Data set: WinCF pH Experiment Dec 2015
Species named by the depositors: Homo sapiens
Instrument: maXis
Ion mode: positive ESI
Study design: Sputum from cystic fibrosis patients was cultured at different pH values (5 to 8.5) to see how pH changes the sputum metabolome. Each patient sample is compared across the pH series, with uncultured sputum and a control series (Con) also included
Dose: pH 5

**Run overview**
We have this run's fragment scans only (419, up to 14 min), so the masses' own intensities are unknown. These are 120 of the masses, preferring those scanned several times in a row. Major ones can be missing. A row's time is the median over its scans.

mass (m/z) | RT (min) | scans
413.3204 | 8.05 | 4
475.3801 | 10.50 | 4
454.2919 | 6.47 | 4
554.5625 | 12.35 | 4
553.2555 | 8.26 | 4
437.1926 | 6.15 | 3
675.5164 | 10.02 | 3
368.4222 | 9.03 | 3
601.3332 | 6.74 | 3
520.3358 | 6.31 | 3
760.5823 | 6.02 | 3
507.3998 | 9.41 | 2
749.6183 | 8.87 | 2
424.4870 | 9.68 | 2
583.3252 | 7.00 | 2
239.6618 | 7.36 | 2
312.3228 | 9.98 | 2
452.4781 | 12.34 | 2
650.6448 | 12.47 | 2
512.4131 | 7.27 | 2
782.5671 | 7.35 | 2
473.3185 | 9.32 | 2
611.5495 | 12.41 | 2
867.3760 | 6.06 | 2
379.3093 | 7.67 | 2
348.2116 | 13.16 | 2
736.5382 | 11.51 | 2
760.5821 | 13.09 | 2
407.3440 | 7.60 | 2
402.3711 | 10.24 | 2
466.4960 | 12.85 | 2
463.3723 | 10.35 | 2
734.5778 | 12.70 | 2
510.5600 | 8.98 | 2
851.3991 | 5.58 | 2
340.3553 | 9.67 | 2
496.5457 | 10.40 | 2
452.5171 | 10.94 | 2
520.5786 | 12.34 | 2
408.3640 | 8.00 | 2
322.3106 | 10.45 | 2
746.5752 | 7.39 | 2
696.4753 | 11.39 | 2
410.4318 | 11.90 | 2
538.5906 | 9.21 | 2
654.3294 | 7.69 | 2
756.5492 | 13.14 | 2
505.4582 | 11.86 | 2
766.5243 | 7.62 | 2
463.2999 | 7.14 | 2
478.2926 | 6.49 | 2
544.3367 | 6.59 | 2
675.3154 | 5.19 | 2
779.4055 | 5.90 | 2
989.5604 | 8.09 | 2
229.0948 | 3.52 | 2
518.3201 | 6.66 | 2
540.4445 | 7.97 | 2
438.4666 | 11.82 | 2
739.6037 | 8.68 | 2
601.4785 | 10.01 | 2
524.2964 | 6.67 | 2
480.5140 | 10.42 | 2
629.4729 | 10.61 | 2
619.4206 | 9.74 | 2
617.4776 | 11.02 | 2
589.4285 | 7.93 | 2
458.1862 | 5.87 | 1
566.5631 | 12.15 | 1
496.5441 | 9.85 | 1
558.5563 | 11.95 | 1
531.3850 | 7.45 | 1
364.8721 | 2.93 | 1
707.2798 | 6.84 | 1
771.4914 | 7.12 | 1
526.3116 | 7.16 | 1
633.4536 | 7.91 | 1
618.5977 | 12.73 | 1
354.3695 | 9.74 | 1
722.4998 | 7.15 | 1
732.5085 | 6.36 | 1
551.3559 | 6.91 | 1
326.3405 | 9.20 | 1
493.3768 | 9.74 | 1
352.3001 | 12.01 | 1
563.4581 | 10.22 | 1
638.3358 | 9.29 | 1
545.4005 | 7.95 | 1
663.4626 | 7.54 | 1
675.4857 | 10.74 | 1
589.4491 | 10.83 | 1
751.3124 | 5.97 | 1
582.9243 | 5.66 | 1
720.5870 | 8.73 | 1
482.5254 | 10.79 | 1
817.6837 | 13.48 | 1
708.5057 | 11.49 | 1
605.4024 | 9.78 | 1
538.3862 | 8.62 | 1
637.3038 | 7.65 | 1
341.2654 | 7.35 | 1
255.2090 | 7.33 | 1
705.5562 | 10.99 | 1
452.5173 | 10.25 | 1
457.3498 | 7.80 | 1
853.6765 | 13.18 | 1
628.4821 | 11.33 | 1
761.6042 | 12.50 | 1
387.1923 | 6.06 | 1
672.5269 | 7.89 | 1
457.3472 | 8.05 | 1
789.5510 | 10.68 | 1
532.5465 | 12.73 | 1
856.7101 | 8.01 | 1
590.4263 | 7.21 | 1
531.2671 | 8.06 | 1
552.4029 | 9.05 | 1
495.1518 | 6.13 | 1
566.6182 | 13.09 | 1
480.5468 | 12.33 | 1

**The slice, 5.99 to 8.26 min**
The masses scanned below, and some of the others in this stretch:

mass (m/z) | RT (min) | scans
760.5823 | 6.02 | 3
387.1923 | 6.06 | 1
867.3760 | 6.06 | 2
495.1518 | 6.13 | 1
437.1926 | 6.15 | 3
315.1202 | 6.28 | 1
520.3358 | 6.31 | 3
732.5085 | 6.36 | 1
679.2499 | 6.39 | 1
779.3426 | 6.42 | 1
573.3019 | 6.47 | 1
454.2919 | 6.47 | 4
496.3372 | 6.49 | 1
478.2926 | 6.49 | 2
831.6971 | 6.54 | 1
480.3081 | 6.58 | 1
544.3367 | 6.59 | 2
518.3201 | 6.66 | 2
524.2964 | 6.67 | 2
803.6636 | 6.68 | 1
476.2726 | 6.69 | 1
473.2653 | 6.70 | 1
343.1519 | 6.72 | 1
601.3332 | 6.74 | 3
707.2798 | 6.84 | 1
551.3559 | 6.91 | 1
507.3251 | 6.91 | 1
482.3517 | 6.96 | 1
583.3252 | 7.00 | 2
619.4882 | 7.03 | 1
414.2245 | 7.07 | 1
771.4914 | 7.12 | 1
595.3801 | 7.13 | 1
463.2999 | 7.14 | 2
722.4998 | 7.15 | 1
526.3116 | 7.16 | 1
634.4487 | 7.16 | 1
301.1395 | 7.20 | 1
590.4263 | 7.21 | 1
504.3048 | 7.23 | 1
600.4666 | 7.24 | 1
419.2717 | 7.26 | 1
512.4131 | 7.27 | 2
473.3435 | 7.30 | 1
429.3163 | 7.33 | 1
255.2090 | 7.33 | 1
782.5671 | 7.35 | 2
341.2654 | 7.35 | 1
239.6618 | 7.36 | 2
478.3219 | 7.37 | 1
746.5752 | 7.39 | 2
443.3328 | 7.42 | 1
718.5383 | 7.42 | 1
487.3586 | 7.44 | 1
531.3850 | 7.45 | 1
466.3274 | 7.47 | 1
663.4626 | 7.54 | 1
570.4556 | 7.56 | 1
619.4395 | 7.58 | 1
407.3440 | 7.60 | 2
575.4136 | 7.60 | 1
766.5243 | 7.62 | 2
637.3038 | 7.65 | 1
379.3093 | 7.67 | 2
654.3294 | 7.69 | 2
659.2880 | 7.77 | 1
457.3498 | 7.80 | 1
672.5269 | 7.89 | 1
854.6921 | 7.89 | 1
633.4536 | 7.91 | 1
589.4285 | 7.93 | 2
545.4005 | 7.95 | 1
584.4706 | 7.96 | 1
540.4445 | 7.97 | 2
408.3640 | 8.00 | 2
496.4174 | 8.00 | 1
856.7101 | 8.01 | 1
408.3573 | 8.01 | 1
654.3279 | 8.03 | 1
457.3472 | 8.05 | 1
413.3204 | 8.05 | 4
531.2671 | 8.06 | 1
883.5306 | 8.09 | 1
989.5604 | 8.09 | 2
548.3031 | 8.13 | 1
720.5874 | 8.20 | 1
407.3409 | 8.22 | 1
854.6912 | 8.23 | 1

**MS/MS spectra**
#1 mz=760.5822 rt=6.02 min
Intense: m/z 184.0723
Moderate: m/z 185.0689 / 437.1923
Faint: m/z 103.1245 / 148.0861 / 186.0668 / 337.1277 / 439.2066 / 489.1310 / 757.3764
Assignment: phosphatidylcholine; PC 34:1; C42H82NO8P; [M+H]+.
Fragment ions: 185.0689 C8H11NO4+•

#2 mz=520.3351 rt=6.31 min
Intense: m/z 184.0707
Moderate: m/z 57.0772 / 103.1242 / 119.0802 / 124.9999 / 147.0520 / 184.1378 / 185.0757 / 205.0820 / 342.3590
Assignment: Best ion formula, uncertain: C26H51NO7P+.

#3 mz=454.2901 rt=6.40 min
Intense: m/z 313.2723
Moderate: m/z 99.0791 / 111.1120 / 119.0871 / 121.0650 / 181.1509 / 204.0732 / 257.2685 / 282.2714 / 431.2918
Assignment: Best ion formula, uncertain: C21H45NO7P+.

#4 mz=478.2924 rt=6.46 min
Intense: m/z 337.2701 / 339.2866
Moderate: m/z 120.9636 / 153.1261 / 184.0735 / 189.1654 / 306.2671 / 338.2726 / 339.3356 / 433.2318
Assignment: Best ion formula, uncertain: C23H45NO7P+. This scan alone may not settle the call.

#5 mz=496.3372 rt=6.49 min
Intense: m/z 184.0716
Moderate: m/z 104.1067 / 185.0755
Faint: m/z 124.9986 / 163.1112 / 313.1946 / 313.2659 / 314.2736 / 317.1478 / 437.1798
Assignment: LPC 16:0, C24H50NO7P, [M+H]+; lysophosphatidylcholine by its class-specific fragments.
Fragment ions: 104.1067 C5H14NO+ | 124.9986 C2H6O4P+ | 163.1112 C11H15O+

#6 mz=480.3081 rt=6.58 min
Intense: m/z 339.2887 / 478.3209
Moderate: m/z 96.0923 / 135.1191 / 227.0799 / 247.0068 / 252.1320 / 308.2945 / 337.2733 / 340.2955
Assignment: Level 3: LPE 18:1 | C23H46NO7P | [M+H]+. The chain is known only by its carbons and double bonds.
Fragment ions: 308.2945 C20H38NO+ (loss of C3H9O6P) | 337.2733 C21H37O3+ | 339.2887 C21H39O3+ (loss of C2H8NO4P)

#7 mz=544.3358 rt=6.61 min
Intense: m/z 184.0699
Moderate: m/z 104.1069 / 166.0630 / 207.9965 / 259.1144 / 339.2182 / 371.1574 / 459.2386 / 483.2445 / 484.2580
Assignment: Likely formula C28H50NO7P ([M+H]+, ion C28H51NO7P+).

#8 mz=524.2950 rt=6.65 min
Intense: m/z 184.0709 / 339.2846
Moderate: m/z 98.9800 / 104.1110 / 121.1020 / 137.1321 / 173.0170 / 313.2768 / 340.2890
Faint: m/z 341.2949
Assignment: Best ion formula, uncertain: C24H47NO9P+. This scan alone may not settle the call.

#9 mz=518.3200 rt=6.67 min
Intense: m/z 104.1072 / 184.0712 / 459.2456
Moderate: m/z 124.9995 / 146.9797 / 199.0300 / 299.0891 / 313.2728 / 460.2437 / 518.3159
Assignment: Composition C24H50NNaO7P+; not identified further.
Fragment ions: 104.1072 C5H14NO+ | 313.2728 C19H37O3+ | 459.2456 C21H41NaO7P+ (loss of C3H9N) | 460.2437 C20H40NNaO7P+ (loss of C4H10) | 518.3159 C24H50NNaO7P+ precursor

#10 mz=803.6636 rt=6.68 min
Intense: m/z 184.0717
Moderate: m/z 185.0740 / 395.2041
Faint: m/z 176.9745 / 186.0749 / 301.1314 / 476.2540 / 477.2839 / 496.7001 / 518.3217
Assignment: Best ion formula, uncertain: C45H92N2O7P+. This scan alone may not settle the call.

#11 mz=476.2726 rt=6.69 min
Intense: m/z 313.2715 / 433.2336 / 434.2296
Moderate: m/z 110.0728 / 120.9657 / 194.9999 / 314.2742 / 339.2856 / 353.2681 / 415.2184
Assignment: Likely the lipid LPE 16:0 (C21H44NO7P, [M+Na]+).
Fragment ions: 313.2715 C19H37O3+ (loss of C2H7NNaO4P) | 339.2856 C19H40NaO3+ (loss of C2H4NO4P) | 415.2184 C19H37NaO6P+ (loss of C2H7NO) | 433.2336 C19H39NaO7P+ (loss of C2H5N)

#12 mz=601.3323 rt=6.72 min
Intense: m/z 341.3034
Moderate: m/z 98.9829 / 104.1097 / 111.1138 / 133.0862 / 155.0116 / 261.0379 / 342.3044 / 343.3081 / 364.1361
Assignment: A weak lead: LPI 18:0, C27H53O12P, [M+H]+.
Fragment ions: 98.9829 H4O4P+ | 133.0862 C6H13O3+ | 341.3034 C21H41O3+

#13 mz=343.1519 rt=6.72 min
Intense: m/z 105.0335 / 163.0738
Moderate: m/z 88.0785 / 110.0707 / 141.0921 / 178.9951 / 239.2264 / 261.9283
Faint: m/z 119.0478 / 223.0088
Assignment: [M+H]+ of C20H22O5; probably Di(propylene glycol) dibenzoate, CC(COCC(C)OC(=O)c1ccccc1)OC(=O)c1ccccc1 or a near isomer.
Fragment ions: 105.0335 C7H5O+ | 119.0478 C8H7O+ | 163.0738 C10H11O2+ (loss of C10H12O3)
Ranked candidates for C20H22O5 [M+H]+: Di(propylene glycol) dibenzoate, CC(COCC(C)OC(=O)c1ccccc1)OC(=O)c1ccccc1 (41%) | 2-(2-benzoyloxypropoxy)propyl benzoate, CC(COC(=O)c1ccccc1)OCC(C)OC(=O)c1ccccc1 (19%) | 3-(3-benzoyloxypropoxy)propyl benzoate, O=C(OCCCOCCCOC(=O)c1ccccc1)c1ccccc1 (12%) | 3-(2-benzoyloxypropoxy)propyl benzoate, CC(COCCCOC(=O)c1ccccc1)OC(=O)c1ccccc1 (3%) | other (25%)

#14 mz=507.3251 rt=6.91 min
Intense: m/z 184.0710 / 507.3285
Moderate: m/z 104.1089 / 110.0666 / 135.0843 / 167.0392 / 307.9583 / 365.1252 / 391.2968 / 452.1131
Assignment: No formula scored well. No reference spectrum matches.

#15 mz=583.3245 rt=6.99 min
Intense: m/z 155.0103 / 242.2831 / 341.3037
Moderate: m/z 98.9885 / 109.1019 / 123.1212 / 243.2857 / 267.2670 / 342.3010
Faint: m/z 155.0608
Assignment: Small ions: 109.1019 C8H13+. No formula scored well. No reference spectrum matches.

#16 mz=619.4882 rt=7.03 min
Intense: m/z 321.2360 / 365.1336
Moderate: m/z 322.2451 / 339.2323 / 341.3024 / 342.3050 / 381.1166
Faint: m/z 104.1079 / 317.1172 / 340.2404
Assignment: Best ion formula, uncertain: C36H68NaO6+. This scan alone may not settle the call. Some main peaks are unassigned, so the spectrum may be mixed.

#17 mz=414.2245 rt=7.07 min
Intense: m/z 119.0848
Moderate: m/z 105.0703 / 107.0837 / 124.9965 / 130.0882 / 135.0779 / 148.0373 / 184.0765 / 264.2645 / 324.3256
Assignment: Best ion formula, uncertain: C24H32NO5+. Some main peaks are unassigned, so the spectrum may be mixed.

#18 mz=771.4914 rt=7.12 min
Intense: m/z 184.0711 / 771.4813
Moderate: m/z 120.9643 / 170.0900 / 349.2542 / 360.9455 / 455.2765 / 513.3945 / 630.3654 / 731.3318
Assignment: A weak lead: PS 34:5, C40H68NO10P, [M+NH4]+. This scan alone may not settle the call.
Fragment ions: 630.3654 C31H55N2O9P+• | 771.4813 C40H72N2O10P+ precursor

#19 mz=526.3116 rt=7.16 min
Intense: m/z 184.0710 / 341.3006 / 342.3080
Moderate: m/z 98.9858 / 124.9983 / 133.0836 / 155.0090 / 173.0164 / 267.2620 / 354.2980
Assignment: Composition C24H49NO9P+; not identified further. This scan alone may not settle the call.

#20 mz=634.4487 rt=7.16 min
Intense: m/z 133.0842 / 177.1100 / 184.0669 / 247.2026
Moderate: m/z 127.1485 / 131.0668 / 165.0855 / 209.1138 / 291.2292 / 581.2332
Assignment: Composition C33H64NO10+; not identified further. This scan alone may not settle the call. Some main peaks are unassigned, so the spectrum may be mixed.

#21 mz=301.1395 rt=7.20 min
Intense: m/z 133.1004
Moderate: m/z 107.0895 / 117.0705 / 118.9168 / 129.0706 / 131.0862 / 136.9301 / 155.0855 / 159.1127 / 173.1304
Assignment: Composition C16H22NaO4+; not identified further.

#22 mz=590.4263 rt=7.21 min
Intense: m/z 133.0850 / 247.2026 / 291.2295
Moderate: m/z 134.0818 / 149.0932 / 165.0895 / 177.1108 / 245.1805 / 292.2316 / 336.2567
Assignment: Tentatively CCCCCCCCCc1ccc(OCCOCCOCCOCCOCCOCCOCCOCCO)cc1 (C31H56O9, [M+NH4]+). This scan alone may not settle the call.
Fragment ions: 165.0895 C10H13O2+ | 291.2295 C19H31O2+
Ranked candidates for C31H56O9 [M+NH4]+: CCCCCCCCCc1ccc(OCCOCCOCCOCCOCCOCCOCCOCCO)cc1 (58%) | other (42%)

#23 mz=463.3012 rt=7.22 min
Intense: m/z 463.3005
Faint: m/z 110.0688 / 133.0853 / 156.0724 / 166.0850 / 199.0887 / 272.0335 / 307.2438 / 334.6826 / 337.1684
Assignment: Best ion formula, uncertain: C25H44NaO6+. This ion alone may not settle the call.

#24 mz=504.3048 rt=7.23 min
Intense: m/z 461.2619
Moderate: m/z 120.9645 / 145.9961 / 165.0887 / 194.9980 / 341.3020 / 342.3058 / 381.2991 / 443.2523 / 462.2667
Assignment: A weak lead: LPE 18:0, C23H48NO7P, [M+Na]+.
Fragment ions: 145.9961 C2H6NNaO3P+ | 165.0887 C8H14NaO2+ | 341.3020 C21H41O3+ (loss of C2H7NNaO4P) | 443.2523 C21H41NaO6P+ (loss of C2H7NO) | 461.2619 C21H43NaO7P+ (loss of C2H5N)

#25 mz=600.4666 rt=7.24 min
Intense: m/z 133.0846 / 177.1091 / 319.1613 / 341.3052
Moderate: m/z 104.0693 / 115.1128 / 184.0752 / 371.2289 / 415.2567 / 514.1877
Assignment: Small ions: 104.0693 C4H10NO2+. No formula scored well. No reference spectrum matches.

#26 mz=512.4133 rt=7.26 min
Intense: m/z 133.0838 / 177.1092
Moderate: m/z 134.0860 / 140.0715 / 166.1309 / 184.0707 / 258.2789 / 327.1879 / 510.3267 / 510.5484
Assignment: Best ion formula, uncertain: C26H58NO8+. Some main peaks are unassigned, so the spectrum may be mixed.

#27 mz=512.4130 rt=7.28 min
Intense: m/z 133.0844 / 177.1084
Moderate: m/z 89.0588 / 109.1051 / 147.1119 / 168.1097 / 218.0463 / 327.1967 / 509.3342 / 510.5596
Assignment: Likely formula C26H54O8 ([M+NH4]+, ion C26H58NO8+). Some main peaks are unassigned, so the spectrum may be mixed.

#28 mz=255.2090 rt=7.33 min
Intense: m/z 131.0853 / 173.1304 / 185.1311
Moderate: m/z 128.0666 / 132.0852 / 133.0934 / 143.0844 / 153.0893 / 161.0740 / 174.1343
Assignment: Best ion formula, uncertain: C19H27+. Some main peaks are unassigned, so the spectrum may be mixed.

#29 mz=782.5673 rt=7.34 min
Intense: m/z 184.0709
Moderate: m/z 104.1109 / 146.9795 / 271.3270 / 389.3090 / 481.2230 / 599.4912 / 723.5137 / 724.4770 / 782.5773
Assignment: Best ion formula, uncertain: C44H81NO8P+.

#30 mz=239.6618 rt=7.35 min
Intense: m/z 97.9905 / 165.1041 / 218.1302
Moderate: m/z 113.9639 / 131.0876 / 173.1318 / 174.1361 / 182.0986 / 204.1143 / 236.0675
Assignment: No formula scored well. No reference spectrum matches.

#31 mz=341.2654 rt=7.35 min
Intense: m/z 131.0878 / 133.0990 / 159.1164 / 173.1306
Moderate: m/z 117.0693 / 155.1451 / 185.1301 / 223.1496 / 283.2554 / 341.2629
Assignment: Best ion formula, uncertain: C20H37O4+. Some main peaks are unassigned, so the spectrum may be mixed.

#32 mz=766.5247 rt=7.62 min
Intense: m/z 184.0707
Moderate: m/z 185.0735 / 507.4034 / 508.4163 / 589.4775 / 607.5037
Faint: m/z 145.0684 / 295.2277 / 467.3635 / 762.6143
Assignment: No formula scored well. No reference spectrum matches.

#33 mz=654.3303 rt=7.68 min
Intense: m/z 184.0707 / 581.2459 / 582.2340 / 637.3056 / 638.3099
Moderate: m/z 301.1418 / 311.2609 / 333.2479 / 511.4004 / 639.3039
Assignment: Best ion formula, uncertain: C33H54NO8P2+. This spectrum alone may not be enough to confirm it.

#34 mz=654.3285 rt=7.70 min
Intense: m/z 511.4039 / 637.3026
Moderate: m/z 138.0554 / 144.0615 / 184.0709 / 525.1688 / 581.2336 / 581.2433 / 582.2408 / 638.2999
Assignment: Best ion formula, uncertain: C33H54NO8P2+. This spectrum alone may not be enough to confirm it.
Fragment ions: 581.2433 C29H43O8P2+ (loss of C4H11N) | 637.3026 C33H51O8P2+ (loss of NH3) | 638.2999 C32H50NO8P2+ (loss of CH4)
Ranked candidates for C33H50O8P2 [M+NH4]+: CC(C)(C)c1ccc(OP2(=O)OCC3(CO2)COP(=O)(Oc2ccc(C(C)(C)C)cc2C(C)(C)C)OC3)c(C(C)(C)C)c1 (34%) | other (66%)

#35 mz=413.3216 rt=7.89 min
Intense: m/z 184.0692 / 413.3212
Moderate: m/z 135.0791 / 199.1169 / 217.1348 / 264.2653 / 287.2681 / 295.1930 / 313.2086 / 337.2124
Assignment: No formula scored well. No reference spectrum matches.

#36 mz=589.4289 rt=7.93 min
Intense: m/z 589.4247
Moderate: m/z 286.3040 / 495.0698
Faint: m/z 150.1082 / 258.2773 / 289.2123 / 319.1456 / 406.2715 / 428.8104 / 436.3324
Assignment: Best ion formula, uncertain: C30H62NaO9+. This ion alone may not settle the call.

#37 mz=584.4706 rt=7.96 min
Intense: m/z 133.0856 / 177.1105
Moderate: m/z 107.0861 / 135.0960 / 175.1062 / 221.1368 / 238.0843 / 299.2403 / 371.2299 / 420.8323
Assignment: [M+NH4]+ of C30H62O9; probably CCCCCCCCCCCCCCOCCOCCOCCOCCOCCOCCOCCOCCO or a near isomer.
Fragment ions: 107.0861 C8H11+ | 133.0856 C6H13O3+ | 177.1105 C8H17O4+ | 221.1368 C10H21O5+

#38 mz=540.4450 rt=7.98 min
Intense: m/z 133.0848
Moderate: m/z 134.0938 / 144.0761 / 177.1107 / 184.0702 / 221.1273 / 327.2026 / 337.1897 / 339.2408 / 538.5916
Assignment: Best ion formula, uncertain: C28H62NO8+. This scan alone may not settle the call.
Ranked candidates for C28H58O8 [M+NH4]+: CCCCCCCCCCCCCCOCCOCCOCCOCCOCCOCCOCCO (27%) | CCCCCCCOCCOCCOCCOCCOCCOCCOCCOCCCCCCC (3%) | CCCCCCCCOCCOCCOCCOCCOCCOCCOCCOCCCCCC (3%) | CCCCCCCCCCOCCOCCOCCOCCOCCOCCOCCOCCCC (3%) | other (64%)

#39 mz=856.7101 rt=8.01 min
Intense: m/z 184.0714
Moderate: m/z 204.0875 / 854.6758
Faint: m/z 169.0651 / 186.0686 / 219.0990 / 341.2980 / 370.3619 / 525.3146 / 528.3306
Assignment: Lipid: PC O-42:2 (C50H98NO7P, [M+H]+).
Fragment ions: 169.0651 C12H9O+

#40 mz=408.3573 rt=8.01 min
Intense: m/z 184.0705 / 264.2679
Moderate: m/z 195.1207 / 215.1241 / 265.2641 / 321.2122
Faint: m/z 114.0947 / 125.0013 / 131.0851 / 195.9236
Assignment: Small ions: 131.0851 C10H11+. No formula scored well. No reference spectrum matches.

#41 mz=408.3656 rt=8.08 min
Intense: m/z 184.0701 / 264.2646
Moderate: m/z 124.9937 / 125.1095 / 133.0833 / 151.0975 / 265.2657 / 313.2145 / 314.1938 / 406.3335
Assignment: No formula scored well. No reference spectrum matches.

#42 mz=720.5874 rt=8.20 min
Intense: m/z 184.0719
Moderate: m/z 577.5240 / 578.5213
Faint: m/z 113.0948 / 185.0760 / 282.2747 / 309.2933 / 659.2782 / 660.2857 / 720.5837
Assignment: ether phosphatidylcholine; PC O-32:0; C40H82NO7P; [M+H]+. Sum composition; the individual chains are not resolved.
Fragment ions: 113.0948 C7H13O+ | 578.5213 C33H73NO4P+ (loss of C7H10O3) | 720.5837 C40H83NO7P+ precursor

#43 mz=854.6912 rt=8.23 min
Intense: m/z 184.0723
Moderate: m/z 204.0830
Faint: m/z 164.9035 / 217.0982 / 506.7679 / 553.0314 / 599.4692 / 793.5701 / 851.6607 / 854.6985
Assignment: ether phosphatidylcholine; PC O-42:3; C50H96NO7P; [M+H]+.
Fragment ions: 217.0982 C10H18O3P+ | 854.6985 C50H97NO7P+ precursor

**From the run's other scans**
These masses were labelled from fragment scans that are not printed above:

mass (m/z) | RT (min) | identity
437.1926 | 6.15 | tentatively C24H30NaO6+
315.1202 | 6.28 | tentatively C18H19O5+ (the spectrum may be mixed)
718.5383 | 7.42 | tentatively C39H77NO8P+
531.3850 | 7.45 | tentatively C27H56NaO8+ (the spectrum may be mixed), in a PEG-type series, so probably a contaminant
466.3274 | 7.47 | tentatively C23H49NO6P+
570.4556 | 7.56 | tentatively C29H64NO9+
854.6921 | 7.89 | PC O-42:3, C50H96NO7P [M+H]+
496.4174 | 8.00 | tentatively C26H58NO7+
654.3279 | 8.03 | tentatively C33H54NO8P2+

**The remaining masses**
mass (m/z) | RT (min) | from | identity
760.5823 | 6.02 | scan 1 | PC 34:1, C42H82NO8P [M+H]+
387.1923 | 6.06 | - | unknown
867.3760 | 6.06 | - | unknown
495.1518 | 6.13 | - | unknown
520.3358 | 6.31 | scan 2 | tentatively C26H51NO7P+
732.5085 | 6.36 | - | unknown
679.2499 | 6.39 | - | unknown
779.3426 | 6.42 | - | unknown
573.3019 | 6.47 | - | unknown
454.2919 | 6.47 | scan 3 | tentatively C21H45NO7P+
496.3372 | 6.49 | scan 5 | LPC 16:0, C24H50NO7P [M+H]+
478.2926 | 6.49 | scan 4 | tentatively C23H45NO7P+
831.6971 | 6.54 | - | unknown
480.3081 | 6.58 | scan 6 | LPE 18:1, C23H46NO7P [M+H]+
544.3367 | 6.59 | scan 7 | probably C28H50NO7P [M+H]+
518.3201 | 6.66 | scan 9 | C24H50NNaO7P+
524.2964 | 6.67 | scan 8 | tentatively C24H47NO9P+
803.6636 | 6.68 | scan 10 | tentatively C45H92N2O7P+
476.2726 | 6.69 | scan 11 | likely LPE 16:0, C21H44NO7P [M+Na]+
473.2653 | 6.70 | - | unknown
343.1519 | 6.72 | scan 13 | likely Di(propylene glycol) dibenzoate or an isomer, C20H22O5 [M+H]+, usually a lab contaminant
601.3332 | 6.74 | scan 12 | tentatively LPI 18:0, C27H53O12P [M+H]+
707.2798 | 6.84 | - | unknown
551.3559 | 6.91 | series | probably a PEG-type polymer or detergent, one of a series with steps of C2H4O
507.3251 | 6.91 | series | probably a PEG-type polymer or detergent, one of a series with steps of C2H4O
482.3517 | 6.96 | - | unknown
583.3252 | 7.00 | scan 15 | unknown
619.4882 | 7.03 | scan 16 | tentatively C36H68NaO6+ (the spectrum may be mixed)
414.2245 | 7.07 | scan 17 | tentatively C24H32NO5+ (the spectrum may be mixed)
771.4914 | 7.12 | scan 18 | tentatively PS 34:5, C40H68NO10P [M+NH4]+
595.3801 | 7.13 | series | probably a PEG-type polymer or detergent, one of a series with steps of C2H4O
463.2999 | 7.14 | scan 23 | tentatively C25H44NaO6+, in a PEG-type series, so probably a contaminant
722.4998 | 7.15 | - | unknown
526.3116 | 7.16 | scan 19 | probably C24H49NO9P+
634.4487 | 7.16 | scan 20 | probably C33H64NO10+ (the spectrum may be mixed)
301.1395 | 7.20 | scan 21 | probably C16H22NaO4+
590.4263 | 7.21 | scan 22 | tentatively CCCCCCCCCc1ccc(OCCOCCOCCOCCOCCOCCOCCOCCO)cc1, C31H56O9 [M+NH4]+, usually a lab contaminant
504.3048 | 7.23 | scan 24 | tentatively LPE 18:0, C23H48NO7P [M+Na]+
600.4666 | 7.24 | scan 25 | unknown
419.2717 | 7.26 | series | probably a PEG-type polymer or detergent, one of a series with steps of C2H4O
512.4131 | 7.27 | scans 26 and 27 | probably C26H54O8 [M+NH4]+ (the spectrum may be mixed)
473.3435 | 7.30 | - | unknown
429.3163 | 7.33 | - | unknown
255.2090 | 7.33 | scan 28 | tentatively C19H27+ (the spectrum may be mixed)
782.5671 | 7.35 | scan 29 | tentatively C44H81NO8P+
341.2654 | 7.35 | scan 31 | tentatively C20H37O4+ (the spectrum may be mixed)
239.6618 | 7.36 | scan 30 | unknown
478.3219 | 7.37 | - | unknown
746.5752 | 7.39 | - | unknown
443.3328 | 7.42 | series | probably a PEG-type polymer or detergent, one of a series with steps of C2H4O
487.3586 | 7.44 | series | probably a PEG-type polymer or detergent, one of a series with steps of C2H4O
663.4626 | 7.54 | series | probably a PEG-type polymer or detergent, one of a series with steps of C2H4O
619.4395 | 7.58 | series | probably a PEG-type polymer or detergent, one of a series with steps of C2H4O
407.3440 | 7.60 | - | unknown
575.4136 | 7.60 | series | probably a PEG-type polymer or detergent, one of a series with steps of C2H4O
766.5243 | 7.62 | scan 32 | unknown
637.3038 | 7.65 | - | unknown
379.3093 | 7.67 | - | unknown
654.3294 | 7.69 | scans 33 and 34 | tentatively C33H54NO8P2+
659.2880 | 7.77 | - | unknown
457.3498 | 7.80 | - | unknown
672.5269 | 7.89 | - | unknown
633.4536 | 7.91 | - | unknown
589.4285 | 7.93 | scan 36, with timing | probably [M+Na]+ of the molecule that gives 584.4706 (likely CCCCCCCCCCCCCCOCCOCCOCCOCCOCCOCCOCCOCCO or an isomer), usually a lab contaminant
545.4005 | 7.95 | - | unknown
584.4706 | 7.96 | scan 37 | likely CCCCCCCCCCCCCCOCCOCCOCCOCCOCCOCCOCCOCCO or an isomer, C30H62O9 [M+NH4]+, usually a lab contaminant
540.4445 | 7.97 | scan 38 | tentatively C28H62NO8+
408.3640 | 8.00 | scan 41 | unknown
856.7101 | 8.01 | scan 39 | PC O-42:2, C50H98NO7P [M+H]+
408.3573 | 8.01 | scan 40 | unknown
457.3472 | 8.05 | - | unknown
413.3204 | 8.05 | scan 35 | unknown
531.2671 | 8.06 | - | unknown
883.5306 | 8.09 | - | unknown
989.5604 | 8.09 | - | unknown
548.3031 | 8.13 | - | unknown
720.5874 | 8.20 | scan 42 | PC O-32:0, C40H82NO7P [M+H]+
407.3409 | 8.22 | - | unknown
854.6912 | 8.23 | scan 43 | PC O-42:3, C50H96NO7P [M+H]+

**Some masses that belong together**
- At 7.96 min, 2 masses probably come from one molecule, likely CCCCCCCCCCCCCCOCCOCCOCCOCCOCCOCCOCCOCCO or an isomer (C30H62O9), usually a lab contaminant: 584.4706 [M+NH4]+ and 589.4285 [M+Na]+.